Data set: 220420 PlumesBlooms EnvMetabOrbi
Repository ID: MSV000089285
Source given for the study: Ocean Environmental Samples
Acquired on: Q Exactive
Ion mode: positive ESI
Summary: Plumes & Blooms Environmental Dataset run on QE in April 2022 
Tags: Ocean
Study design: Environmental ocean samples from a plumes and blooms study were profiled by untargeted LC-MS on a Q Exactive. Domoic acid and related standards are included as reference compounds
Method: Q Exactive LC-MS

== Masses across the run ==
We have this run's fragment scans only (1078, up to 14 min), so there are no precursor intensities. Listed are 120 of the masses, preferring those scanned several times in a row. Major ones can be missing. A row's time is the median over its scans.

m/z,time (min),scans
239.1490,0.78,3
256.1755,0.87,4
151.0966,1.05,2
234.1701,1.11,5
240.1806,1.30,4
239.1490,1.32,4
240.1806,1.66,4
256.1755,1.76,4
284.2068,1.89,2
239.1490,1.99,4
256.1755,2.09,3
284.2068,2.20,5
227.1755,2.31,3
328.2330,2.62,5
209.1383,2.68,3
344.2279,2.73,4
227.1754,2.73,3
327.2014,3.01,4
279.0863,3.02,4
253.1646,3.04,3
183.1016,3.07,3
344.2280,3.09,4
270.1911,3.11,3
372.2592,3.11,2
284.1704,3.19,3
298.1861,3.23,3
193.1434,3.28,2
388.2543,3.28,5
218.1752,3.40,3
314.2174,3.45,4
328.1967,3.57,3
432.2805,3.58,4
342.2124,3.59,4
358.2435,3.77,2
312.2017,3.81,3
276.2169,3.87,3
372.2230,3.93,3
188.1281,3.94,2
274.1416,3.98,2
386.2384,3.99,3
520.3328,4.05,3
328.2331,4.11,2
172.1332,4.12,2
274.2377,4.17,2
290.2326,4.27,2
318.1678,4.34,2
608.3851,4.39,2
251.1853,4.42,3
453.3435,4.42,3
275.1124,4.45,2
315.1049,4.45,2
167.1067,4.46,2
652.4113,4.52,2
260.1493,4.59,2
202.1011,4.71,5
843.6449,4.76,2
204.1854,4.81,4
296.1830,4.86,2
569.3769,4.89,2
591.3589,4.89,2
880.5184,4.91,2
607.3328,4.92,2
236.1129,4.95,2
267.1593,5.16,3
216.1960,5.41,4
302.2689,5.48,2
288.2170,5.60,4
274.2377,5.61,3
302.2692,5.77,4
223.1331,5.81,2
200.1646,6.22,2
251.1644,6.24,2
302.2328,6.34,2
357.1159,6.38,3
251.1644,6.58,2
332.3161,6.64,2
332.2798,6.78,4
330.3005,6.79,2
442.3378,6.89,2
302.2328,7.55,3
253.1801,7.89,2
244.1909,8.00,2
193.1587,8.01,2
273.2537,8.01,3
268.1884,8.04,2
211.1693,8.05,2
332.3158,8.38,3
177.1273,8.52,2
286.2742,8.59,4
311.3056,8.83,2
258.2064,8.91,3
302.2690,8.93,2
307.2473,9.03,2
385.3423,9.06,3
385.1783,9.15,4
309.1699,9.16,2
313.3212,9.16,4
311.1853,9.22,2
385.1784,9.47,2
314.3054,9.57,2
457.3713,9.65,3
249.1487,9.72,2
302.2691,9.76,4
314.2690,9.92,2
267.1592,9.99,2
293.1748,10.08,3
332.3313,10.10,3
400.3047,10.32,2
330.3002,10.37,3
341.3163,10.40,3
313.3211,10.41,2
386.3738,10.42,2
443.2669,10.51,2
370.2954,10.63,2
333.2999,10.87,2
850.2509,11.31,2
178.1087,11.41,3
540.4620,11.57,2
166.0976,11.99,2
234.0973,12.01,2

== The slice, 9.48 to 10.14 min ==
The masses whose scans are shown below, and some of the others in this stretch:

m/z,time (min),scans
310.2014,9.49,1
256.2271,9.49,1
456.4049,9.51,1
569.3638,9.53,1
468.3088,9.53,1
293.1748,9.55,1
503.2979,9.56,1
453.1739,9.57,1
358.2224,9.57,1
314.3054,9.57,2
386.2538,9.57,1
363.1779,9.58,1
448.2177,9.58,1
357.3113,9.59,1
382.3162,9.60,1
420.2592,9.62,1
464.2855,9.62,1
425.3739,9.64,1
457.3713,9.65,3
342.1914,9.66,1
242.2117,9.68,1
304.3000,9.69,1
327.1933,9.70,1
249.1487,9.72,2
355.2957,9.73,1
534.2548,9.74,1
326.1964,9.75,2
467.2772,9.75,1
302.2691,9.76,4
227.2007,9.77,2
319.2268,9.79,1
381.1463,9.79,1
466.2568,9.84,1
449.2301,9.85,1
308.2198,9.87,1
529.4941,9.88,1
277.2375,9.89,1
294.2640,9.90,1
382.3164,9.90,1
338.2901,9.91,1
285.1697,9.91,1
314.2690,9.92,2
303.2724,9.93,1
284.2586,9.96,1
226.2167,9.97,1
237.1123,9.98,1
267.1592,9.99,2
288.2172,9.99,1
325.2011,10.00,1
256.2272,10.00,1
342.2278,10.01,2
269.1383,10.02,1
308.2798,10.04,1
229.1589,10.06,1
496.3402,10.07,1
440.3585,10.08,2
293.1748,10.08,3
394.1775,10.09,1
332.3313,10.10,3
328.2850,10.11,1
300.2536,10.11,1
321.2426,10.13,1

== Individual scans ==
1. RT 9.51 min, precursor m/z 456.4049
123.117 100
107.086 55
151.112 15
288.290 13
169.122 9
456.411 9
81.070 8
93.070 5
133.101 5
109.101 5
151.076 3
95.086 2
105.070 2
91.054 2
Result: Best ion formula, uncertain: C27H54NO4+.
Peaks:
- 288.290: C17H38NO2+
- 169.122: C10H17O2+
- 151.112: C10H15O+
- 133.101: C10H13+
- 123.117: C9H15+
- 109.101: C8H13+
- 107.086: C8H11+
- 93.070: C7H9+
- 81.070: C6H9+

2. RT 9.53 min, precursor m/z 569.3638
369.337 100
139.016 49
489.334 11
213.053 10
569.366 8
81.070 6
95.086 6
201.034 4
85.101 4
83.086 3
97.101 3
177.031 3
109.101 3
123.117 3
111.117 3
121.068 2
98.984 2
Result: Fragments with one fitting formula: 95.086 C7H11+, 81.070 C6H9+. Formula: undetermined. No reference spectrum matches.

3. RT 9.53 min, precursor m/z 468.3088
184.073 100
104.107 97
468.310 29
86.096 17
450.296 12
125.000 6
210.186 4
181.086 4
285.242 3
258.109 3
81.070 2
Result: LPC 14:0, C22H46NO7P, [M+H]+; lysophosphatidylcholine by its class-specific fragments. The spectrum gives chain length, not branching or attachment site.
Peaks:
- 468.310: precursor
- 184.073: C5H15NO4P+
- 125.000: C2H6O4P+
- 104.107: C5H14NO+
- 86.096: C5H12N+

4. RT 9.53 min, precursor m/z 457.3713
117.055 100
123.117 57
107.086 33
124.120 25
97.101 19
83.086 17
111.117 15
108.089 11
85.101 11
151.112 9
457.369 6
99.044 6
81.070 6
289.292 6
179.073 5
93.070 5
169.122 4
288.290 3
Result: Fragments with one fitting formula: 151.112 C10H15O+, 123.117 C9H15+, 117.055 C5H9O3+, 111.117 C8H15+, 107.086 C8H11+, 99.044 C5H7O2+, 97.101 C7H13+, 85.101 C6H13+, 83.086 C6H11+, 81.070 C6H9+. Formula candidates: C27H53O3S+, score 0.23. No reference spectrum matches.

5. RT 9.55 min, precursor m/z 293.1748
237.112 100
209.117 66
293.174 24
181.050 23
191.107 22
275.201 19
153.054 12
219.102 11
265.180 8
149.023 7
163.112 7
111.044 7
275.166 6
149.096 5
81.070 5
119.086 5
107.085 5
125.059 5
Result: Likely formula C17H24O4 ([M+H]+, ion C17H25O4+).
Peaks:
- 293.174: precursor
- 265.180: C16H25O3+
- 237.112: C13H17O4+
- 219.102: C13H15O3+
- 209.117: C12H17O3+
- 191.107: C12H15O2+
- 181.050: C9H9O4+
- 163.112: C11H15O+
- 153.054: C8H9O3+
- 149.096: C10H13O+
- 149.023: C8H5O3+
- 125.059: C7H9O2+
- 119.086: C9H11+
- 111.044: C6H7O2+
- 107.085: C8H11+
- 81.070: C6H9+

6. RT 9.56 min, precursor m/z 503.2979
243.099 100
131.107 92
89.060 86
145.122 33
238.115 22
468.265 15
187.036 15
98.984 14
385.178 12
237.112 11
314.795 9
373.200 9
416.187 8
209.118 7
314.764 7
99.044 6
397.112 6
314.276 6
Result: Likely formula C22H47O10P ([M+H]+, ion C22H48O10P+).
Chance of each structure for C22H47O10P [M+H]+:
- CCCCOCCOCCOP(=O)(OCCOCCOCCC)OCCOCCOCCC (in silico), p=0.22
- something else, p=0.78
Peaks:
- 373.200: C15H34O8P+
- 243.099: C8H20O6P+
- 237.112: C13H17O4+
- 209.118: C12H17O3+
- 187.036: C4H12O6P+
- 145.122: C8H17O2+
- 131.107: C7H15O2+
- 99.044: C5H7O2+
- 98.984: H4O4P+
- 89.060: C4H9O2+

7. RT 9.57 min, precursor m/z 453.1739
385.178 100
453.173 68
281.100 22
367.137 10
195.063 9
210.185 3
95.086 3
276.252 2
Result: Best ion formula, uncertain: C20H30NaO10+. Another ion of the same compound would help confirm this. Some main peaks are unassigned, so the spectrum may be mixed.

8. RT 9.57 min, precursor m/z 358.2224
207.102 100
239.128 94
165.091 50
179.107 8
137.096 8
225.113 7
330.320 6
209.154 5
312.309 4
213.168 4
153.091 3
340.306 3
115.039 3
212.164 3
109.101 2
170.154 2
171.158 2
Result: Likely formula C18H28O6 ([M+NH4]+, ion C18H32NO6+).
Peaks:
- 239.128: C13H19O4+
- 225.113: C12H17O4+
- 209.154: C13H21O2+
- 179.107: C11H15O2+
- 165.091: C10H13O2+
- 137.096: C9H13O+

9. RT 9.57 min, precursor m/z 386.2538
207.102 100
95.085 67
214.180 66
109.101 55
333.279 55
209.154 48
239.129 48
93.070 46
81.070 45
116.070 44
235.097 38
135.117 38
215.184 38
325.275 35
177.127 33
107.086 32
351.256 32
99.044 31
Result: Ion formula C20H36NO6+; adduct and structure open.
Peaks:
- 239.129: C13H19O4+
- 214.180: C12H24NO2+
- 209.154: C13H21O2+
- 207.102: C12H15O3+
- 177.127: C12H17O+
- 135.117: C10H15+
- 109.101: C8H13+
- 107.086: C8H11+
- 99.044: C5H7O2+
- 95.085: C7H11+
- 93.070: C7H9+
- 81.070: C6H9+

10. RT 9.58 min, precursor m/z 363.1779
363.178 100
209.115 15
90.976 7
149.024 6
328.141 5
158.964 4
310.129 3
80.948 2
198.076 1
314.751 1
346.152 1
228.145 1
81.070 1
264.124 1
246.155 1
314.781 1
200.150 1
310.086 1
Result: Appears at about the same time as scan 8, and together they fit one molecule, C18H28O6, as [M+NH4]+ there and [M+Na]+ here. That would make the ion C18H28NaO6+.
Peaks:
- 363.178: precursor
- 209.115: C10H18NaO3+
- 149.024: C8H5O3+
- 81.070: C6H9+

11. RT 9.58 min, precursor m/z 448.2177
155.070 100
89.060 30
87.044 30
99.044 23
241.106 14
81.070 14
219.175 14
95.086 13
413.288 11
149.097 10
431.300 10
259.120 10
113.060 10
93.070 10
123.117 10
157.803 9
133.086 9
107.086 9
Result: Best ion formula, uncertain: C20H34NO10+.
Peaks:
- 241.106: C12H17O5+
- 219.175: C15H23O+
- 155.070: C8H11O3+
- 149.097: C10H13O+
- 133.086: C6H13O3+
- 123.117: C9H15+
- 113.060: C6H9O2+
- 107.086: C8H11+
- 99.044: C5H7O2+
- 95.086: C7H11+
- 93.070: C7H9+
- 89.060: C4H9O2+
- 87.044: C4H7O2+
- 81.070: C6H9+

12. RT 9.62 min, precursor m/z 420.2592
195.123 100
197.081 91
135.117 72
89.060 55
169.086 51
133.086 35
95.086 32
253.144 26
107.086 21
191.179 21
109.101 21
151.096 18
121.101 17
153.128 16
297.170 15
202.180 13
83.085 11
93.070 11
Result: Best ion formula, uncertain: C20H38NO8+. This spectrum alone may not be enough to confirm it.
Peaks:
- 202.180: C11H24NO2+
- 197.081: C10H13O4+
- 195.123: C8H19O5+
- 191.179: C14H23+
- 169.086: C9H13O3+
- 153.128: C10H17O+
- 151.096: C6H15O4+
- 135.117: C10H15+
- 133.086: C6H13O3+
- 121.101: C9H13+
- 109.101: C8H13+
- 107.086: C8H11+
- 95.086: C7H11+
- 93.070: C7H9+
- 89.060: C4H9O2+
- 83.085: C6H11+

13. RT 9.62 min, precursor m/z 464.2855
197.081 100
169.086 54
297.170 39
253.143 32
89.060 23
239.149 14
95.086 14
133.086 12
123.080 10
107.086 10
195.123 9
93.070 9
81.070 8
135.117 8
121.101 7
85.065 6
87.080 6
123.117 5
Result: Best ion formula, uncertain: C22H42NO9+.
Peaks:
- 253.143: C14H21O4+
- 239.149: C10H23O6+
- 197.081: C10H13O4+
- 195.123: C8H19O5+
- 169.086: C9H13O3+
- 135.117: C10H15+
- 133.086: C6H13O3+
- 123.117: C9H15+
- 123.080: C8H11O+
- 121.101: C9H13+
- 107.086: C8H11+
- 95.086: C7H11+
- 93.070: C7H9+
- 89.060: C4H9O2+
- 87.080: C5H11O+
- 85.065: C5H9O+
- 81.070: C6H9+

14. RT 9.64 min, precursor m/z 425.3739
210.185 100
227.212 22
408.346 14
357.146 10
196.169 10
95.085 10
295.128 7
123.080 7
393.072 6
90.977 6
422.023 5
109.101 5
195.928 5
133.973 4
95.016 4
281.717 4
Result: Best ion formula, uncertain: C25H49N2O3+.
Peaks:
- 227.212: C13H27N2O+
- 210.185: C13H24NO+
- 196.169: C12H22NO+
- 123.080: C8H11O+
- 109.101: C8H13+
- 95.085: C7H11+

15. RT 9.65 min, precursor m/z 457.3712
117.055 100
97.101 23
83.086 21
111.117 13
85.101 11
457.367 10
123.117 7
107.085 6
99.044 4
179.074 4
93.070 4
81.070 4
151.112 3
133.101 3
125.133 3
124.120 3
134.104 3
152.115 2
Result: Fragments with one fitting formula: 123.117 C9H15+, 117.055 C5H9O3+, 111.117 C8H15+, 107.085 C8H11+, 97.101 C7H13+, 85.101 C6H13+, 83.086 C6H11+. Formula candidates: C27H53O3S+, score 0.49. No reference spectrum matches.

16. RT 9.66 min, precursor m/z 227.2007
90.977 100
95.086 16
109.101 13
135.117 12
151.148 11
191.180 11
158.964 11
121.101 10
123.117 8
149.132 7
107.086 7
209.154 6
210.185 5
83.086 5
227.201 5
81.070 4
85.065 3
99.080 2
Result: Likely formula C14H26O2 ([M+H]+, ion C14H27O2+). Some main peaks are unassigned, so the spectrum may be mixed.

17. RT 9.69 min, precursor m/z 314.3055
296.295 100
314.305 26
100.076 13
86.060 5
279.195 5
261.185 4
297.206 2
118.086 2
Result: A weak lead: SPB 19:1;O2, C19H39NO2, [M+H]+.
Peaks:
- 314.305: precursor
- 296.295: C19H38NO+
- 100.076: C5H10NO+
- 86.060: C4H8NO+

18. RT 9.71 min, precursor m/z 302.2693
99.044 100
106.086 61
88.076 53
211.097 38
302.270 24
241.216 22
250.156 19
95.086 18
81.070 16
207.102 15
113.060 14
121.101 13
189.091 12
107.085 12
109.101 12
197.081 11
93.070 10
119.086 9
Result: Likely formula C17H35NO3 ([M+H]+, ion C17H36NO3+).
Peaks:
- 302.270: precursor
- 241.216: C15H29O2+
- 121.101: C9H13+
- 119.086: C9H11+
- 113.060: C6H9O2+
- 109.101: C8H13+
- 107.085: C8H11+
- 106.086: C4H12NO2+
- 99.044: C5H7O2+
- 95.086: C7H11+
- 93.070: C7H9+
- 88.076: C4H10NO+
- 81.070: C6H9+

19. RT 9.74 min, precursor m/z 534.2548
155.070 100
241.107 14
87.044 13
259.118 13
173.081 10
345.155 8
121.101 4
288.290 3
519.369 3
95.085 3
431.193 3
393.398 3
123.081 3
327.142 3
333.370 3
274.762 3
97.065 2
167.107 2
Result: Tentatively CC1CC(=O)OC(C)CC(=O)OC(C)CC(=O)OC(C)CC(=O)OC(C)CC(=O)OC(C)CC(=O)O1 (C24H36O12, [M+NH4]+).
Chance of each structure for C24H36O12 [M+NH4]+:
- CC1CC(=O)OC(C)CC(=O)OC(C)CC(=O)OC(C)CC(=O)OC(C)CC(=O)OC(C)CC(=O)O1, p=0.60
- CCC1OC(=O)C(CC)OC(=O)C(CC)OC(=O)C(CC)OC(=O)C(CC)OC(=O)C(CC)OC1=O, p=0.09
- something else, p=0.31
Peaks:
- 345.155: C16H25O8+
- 259.118: C12H19O6+
- 241.107: C12H17O5+
- 173.081: C8H13O4+
- 155.070: C8H11O3+
- 121.101: C9H13+
- 87.044: C4H7O2+

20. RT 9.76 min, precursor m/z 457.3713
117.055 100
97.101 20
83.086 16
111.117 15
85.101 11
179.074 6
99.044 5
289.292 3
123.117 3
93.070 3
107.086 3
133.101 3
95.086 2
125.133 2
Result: Fragments with one fitting formula: 117.055 C5H9O3+, 111.117 C8H15+, 97.101 C7H13+, 85.101 C6H13+, 83.086 C6H11+. Formula candidates: C27H53O3S+, score 0.49. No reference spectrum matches.

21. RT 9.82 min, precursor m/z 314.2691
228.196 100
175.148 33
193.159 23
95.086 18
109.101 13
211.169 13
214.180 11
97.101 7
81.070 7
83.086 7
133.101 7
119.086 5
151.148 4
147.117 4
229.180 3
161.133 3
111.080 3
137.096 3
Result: Formula candidates: C18H36NO3+, score 0.72. The first would be C18H35NO3 as [M+H]+. If C18H36NO3+: fragment formulas: 228.196 C13H26NO2+, 214.180 C12H24NO2+, 211.169 C13H23O2+, 151.148 C11H19+, 147.117 C11H15+, 133.101 C10H13+, 119.086 C9H11+, 109.101 C8H13+, 97.101 C7H13+, 95.086 C7H11+, 83.086 C6H11+, 81.070 C6H9+. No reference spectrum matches.

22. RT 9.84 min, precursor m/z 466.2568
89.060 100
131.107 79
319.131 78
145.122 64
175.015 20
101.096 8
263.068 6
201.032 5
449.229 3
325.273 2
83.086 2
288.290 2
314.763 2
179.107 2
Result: Best ion formula, uncertain: C21H41NO8P+. Another ion of the same compound would help confirm this.
Peaks:
- 319.131: C14H24O6P+
- 263.068: C10H16O6P+
- 201.032: C8H10O4P+
- 175.015: C6H8O4P+
- 145.122: C8H17O2+
- 131.107: C7H15O2+
- 101.096: C6H13O+
- 89.060: C4H9O2+

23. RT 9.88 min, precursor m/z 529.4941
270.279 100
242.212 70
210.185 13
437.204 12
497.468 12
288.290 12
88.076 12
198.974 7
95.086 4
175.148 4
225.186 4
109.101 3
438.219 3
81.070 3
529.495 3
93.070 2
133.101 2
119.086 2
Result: Best ion formula, uncertain: C31H65N2O4+.
Peaks:
- 529.495: precursor
- 497.468: C30H61N2O3+
- 288.290: C17H38NO2+
- 270.279: C17H36NO+
- 242.212: C14H28NO2+
- 210.185: C13H24NO+
- 175.148: C13H19+
- 95.086: C7H11+
- 88.076: C4H10NO+

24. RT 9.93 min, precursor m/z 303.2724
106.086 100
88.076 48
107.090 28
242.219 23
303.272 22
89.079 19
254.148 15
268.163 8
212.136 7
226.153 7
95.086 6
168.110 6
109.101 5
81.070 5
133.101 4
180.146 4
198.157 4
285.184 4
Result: Likely formula C17H35NO3 ([M+H]+, ion C17H36NO3+). Class: Fatty Acyls. The selected precursor is its M+1 isotope peak.

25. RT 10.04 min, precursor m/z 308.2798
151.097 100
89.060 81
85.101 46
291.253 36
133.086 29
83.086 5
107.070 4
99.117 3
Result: [M+NH4]+ of C16H34O4; a weak lead is 2-[2-(2-decoxyethoxy)ethoxy]ethanol, CCCCCCCCCCOCCOCCOCCO or something close to it. Class: Organooxygen compounds.
Peaks:
- 291.253: C16H35O4+
- 151.097: C6H15O4+
- 107.070: C4H11O3+
- 85.101: C6H13+
- 83.086: C6H11+

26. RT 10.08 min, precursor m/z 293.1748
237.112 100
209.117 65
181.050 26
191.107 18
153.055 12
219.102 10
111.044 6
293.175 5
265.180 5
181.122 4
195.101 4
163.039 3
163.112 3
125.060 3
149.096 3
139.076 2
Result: Likely formula C17H24O4 ([M+H]+, ion C17H25O4+).
Peaks:
- 293.175: precursor
- 265.180: C16H25O3+
- 237.112: C13H17O4+
- 219.102: C13H15O3+
- 209.117: C12H17O3+
- 191.107: C12H15O2+
- 181.050: C9H9O4+
- 153.055: C8H9O3+
- 111.044: C6H7O2+

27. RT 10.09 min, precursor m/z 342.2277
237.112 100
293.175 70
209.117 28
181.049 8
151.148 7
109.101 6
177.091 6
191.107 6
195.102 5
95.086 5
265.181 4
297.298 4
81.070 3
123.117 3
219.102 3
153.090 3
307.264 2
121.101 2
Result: Likely formula C18H28O5 ([M+NH4]+, ion C18H32NO5+). Some main peaks are unassigned, so the spectrum may be mixed.

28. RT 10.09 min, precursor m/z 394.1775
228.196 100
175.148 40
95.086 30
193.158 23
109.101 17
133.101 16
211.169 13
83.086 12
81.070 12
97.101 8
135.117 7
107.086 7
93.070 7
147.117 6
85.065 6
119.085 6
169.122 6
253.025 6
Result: Fragments with one fitting formula: 169.122 C10H17O2+, 147.117 C11H15+, 135.117 C10H15+, 133.101 C10H13+, 119.085 C9H11+, 109.101 C8H13+, 107.086 C8H11+, 97.101 C7H13+, 95.086 C7H11+, 93.070 C7H9+, 85.065 C5H9O+, 83.086 C6H11+, 81.070 C6H9+. Formula candidates: C20H29NO5P+, score 0.15. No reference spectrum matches.

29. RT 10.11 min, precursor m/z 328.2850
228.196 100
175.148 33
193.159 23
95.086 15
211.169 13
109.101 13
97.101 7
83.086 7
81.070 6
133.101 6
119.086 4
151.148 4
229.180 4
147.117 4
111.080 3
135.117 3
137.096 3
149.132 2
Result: Formula candidates: C19H38NO3+, score 0.86. The first would be C19H37NO3 as [M+H]+. If C19H38NO3+: assigned ions: 228.196 C13H26NO2+, 211.169 C13H23O2+, 175.148 C13H19+, 133.101 C10H13+, 119.086 C9H11+, 109.101 C8H13+, 97.101 C7H13+, 95.086 C7H11+, 83.086 C6H11+, 81.070 C6H9+. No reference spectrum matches.

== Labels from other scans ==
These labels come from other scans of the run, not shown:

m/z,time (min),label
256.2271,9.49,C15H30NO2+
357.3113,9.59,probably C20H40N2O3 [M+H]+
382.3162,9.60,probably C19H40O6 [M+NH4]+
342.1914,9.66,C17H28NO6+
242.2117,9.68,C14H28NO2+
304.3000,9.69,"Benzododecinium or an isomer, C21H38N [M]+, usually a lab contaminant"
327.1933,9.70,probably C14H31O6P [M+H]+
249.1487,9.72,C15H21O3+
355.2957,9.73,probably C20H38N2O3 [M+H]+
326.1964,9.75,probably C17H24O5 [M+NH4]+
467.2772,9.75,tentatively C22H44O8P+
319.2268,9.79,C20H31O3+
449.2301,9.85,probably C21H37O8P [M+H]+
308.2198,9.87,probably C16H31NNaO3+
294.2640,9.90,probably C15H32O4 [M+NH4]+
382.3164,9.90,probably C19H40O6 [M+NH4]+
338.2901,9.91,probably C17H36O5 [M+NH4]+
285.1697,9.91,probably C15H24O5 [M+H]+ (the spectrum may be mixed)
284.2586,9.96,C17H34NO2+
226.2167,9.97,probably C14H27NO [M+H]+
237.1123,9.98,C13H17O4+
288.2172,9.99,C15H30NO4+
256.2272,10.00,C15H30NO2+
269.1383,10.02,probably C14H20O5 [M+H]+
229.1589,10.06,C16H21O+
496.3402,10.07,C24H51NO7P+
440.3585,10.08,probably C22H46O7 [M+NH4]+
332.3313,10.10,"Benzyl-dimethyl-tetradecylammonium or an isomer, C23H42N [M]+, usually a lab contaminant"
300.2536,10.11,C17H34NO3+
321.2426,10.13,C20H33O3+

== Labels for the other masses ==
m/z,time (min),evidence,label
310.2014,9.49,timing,probably [M+NH4]+ of the molecule that gives 293.1748 (C17H24O4)
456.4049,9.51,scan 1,tentatively C27H54NO4+
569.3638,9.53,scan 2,not assigned
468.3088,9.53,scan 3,"LPC 14:0, C22H46NO7P [M+H]+"
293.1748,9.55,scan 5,probably C17H24O4 [M+H]+
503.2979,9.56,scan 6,probably C22H47O10P [M+H]+
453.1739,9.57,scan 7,tentatively C20H30NaO10+ (the spectrum may be mixed)
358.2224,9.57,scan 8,probably C18H28O6 [M+NH4]+
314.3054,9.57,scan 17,"tentatively SPB 19:1;O2, C19H39NO2 [M+H]+"
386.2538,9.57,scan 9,C20H36NO6+
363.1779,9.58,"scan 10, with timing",probably [M+Na]+ of the molecule that gives 358.2224 (C18H28O6)
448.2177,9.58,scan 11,tentatively C20H34NO10+
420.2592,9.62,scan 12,tentatively C20H38NO8+
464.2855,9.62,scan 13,tentatively C22H42NO9+
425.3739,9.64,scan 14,tentatively C25H49N2O3+
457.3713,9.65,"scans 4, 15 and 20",not assigned
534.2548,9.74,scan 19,"tentatively CC1CC(=O)OC(C)CC(=O)OC(C)CC(=O)OC(C)CC(=O)OC(C)CC(=O)OC(C)CC(=O)O1, C24H36O12 [M+NH4]+, usually a lab contaminant"
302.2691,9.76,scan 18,probably C17H35NO3 [M+H]+
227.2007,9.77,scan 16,probably C14H26O2 [M+H]+ (the spectrum may be mixed)
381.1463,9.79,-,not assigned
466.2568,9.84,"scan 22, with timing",probably [M+NH4]+ of the molecule that gives 449.2301 (C21H37O8P)
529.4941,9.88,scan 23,tentatively C31H65N2O4+
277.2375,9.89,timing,probably [M+H]+ of the molecule that gives 294.2640 (C15H32O4)
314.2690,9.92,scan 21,not assigned
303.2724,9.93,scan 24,perhaps an isotope peak of C17H36NO3+
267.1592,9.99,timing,probably [M+H-H2O]+ of the molecule that gives 285.1697 (C15H24O5)
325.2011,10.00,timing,probably [M+H]+ of the molecule that gives 342.2278 (C18H28O5)
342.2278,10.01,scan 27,probably C18H28O5 [M+NH4]+ (the spectrum may be mixed)
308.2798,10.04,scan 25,"tentatively 2-[2-(2-decoxyethoxy)ethoxy]ethanol or an isomer, C16H34O4 [M+NH4]+, usually a lab contaminant"
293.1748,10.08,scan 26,probably C17H24O4 [M+H]+
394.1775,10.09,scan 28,not assigned
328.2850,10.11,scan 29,not assigned

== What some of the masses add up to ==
- At 9.55 min, 2 masses probably come from one molecule, C17H24O4: 293.1748 [M+H]+ and 310.2014 [M+NH4]+.
- At 9.57 min, 2 masses probably come from one molecule, C18H28O6: 358.2224 [M+NH4]+ and 363.1779 [M+Na]+.
- At 9.85 min, 2 masses probably come from one molecule, C21H37O8P: 449.2301 [M+H]+ and 466.2568 [M+NH4]+.
- At 9.90 min, 2 masses probably come from one molecule, C15H32O4: 294.2640 [M+NH4]+ and 277.2375 [M+H]+.
- At 9.91 min, 2 masses probably come from one molecule, C15H24O5: 285.1697 [M+H]+ and 267.1592 [M+H-H2O]+.
- At 10.01 min, 2 masses probably come from one molecule, C18H28O5: 342.2278 [M+NH4]+ and 325.2011 [M+H]+.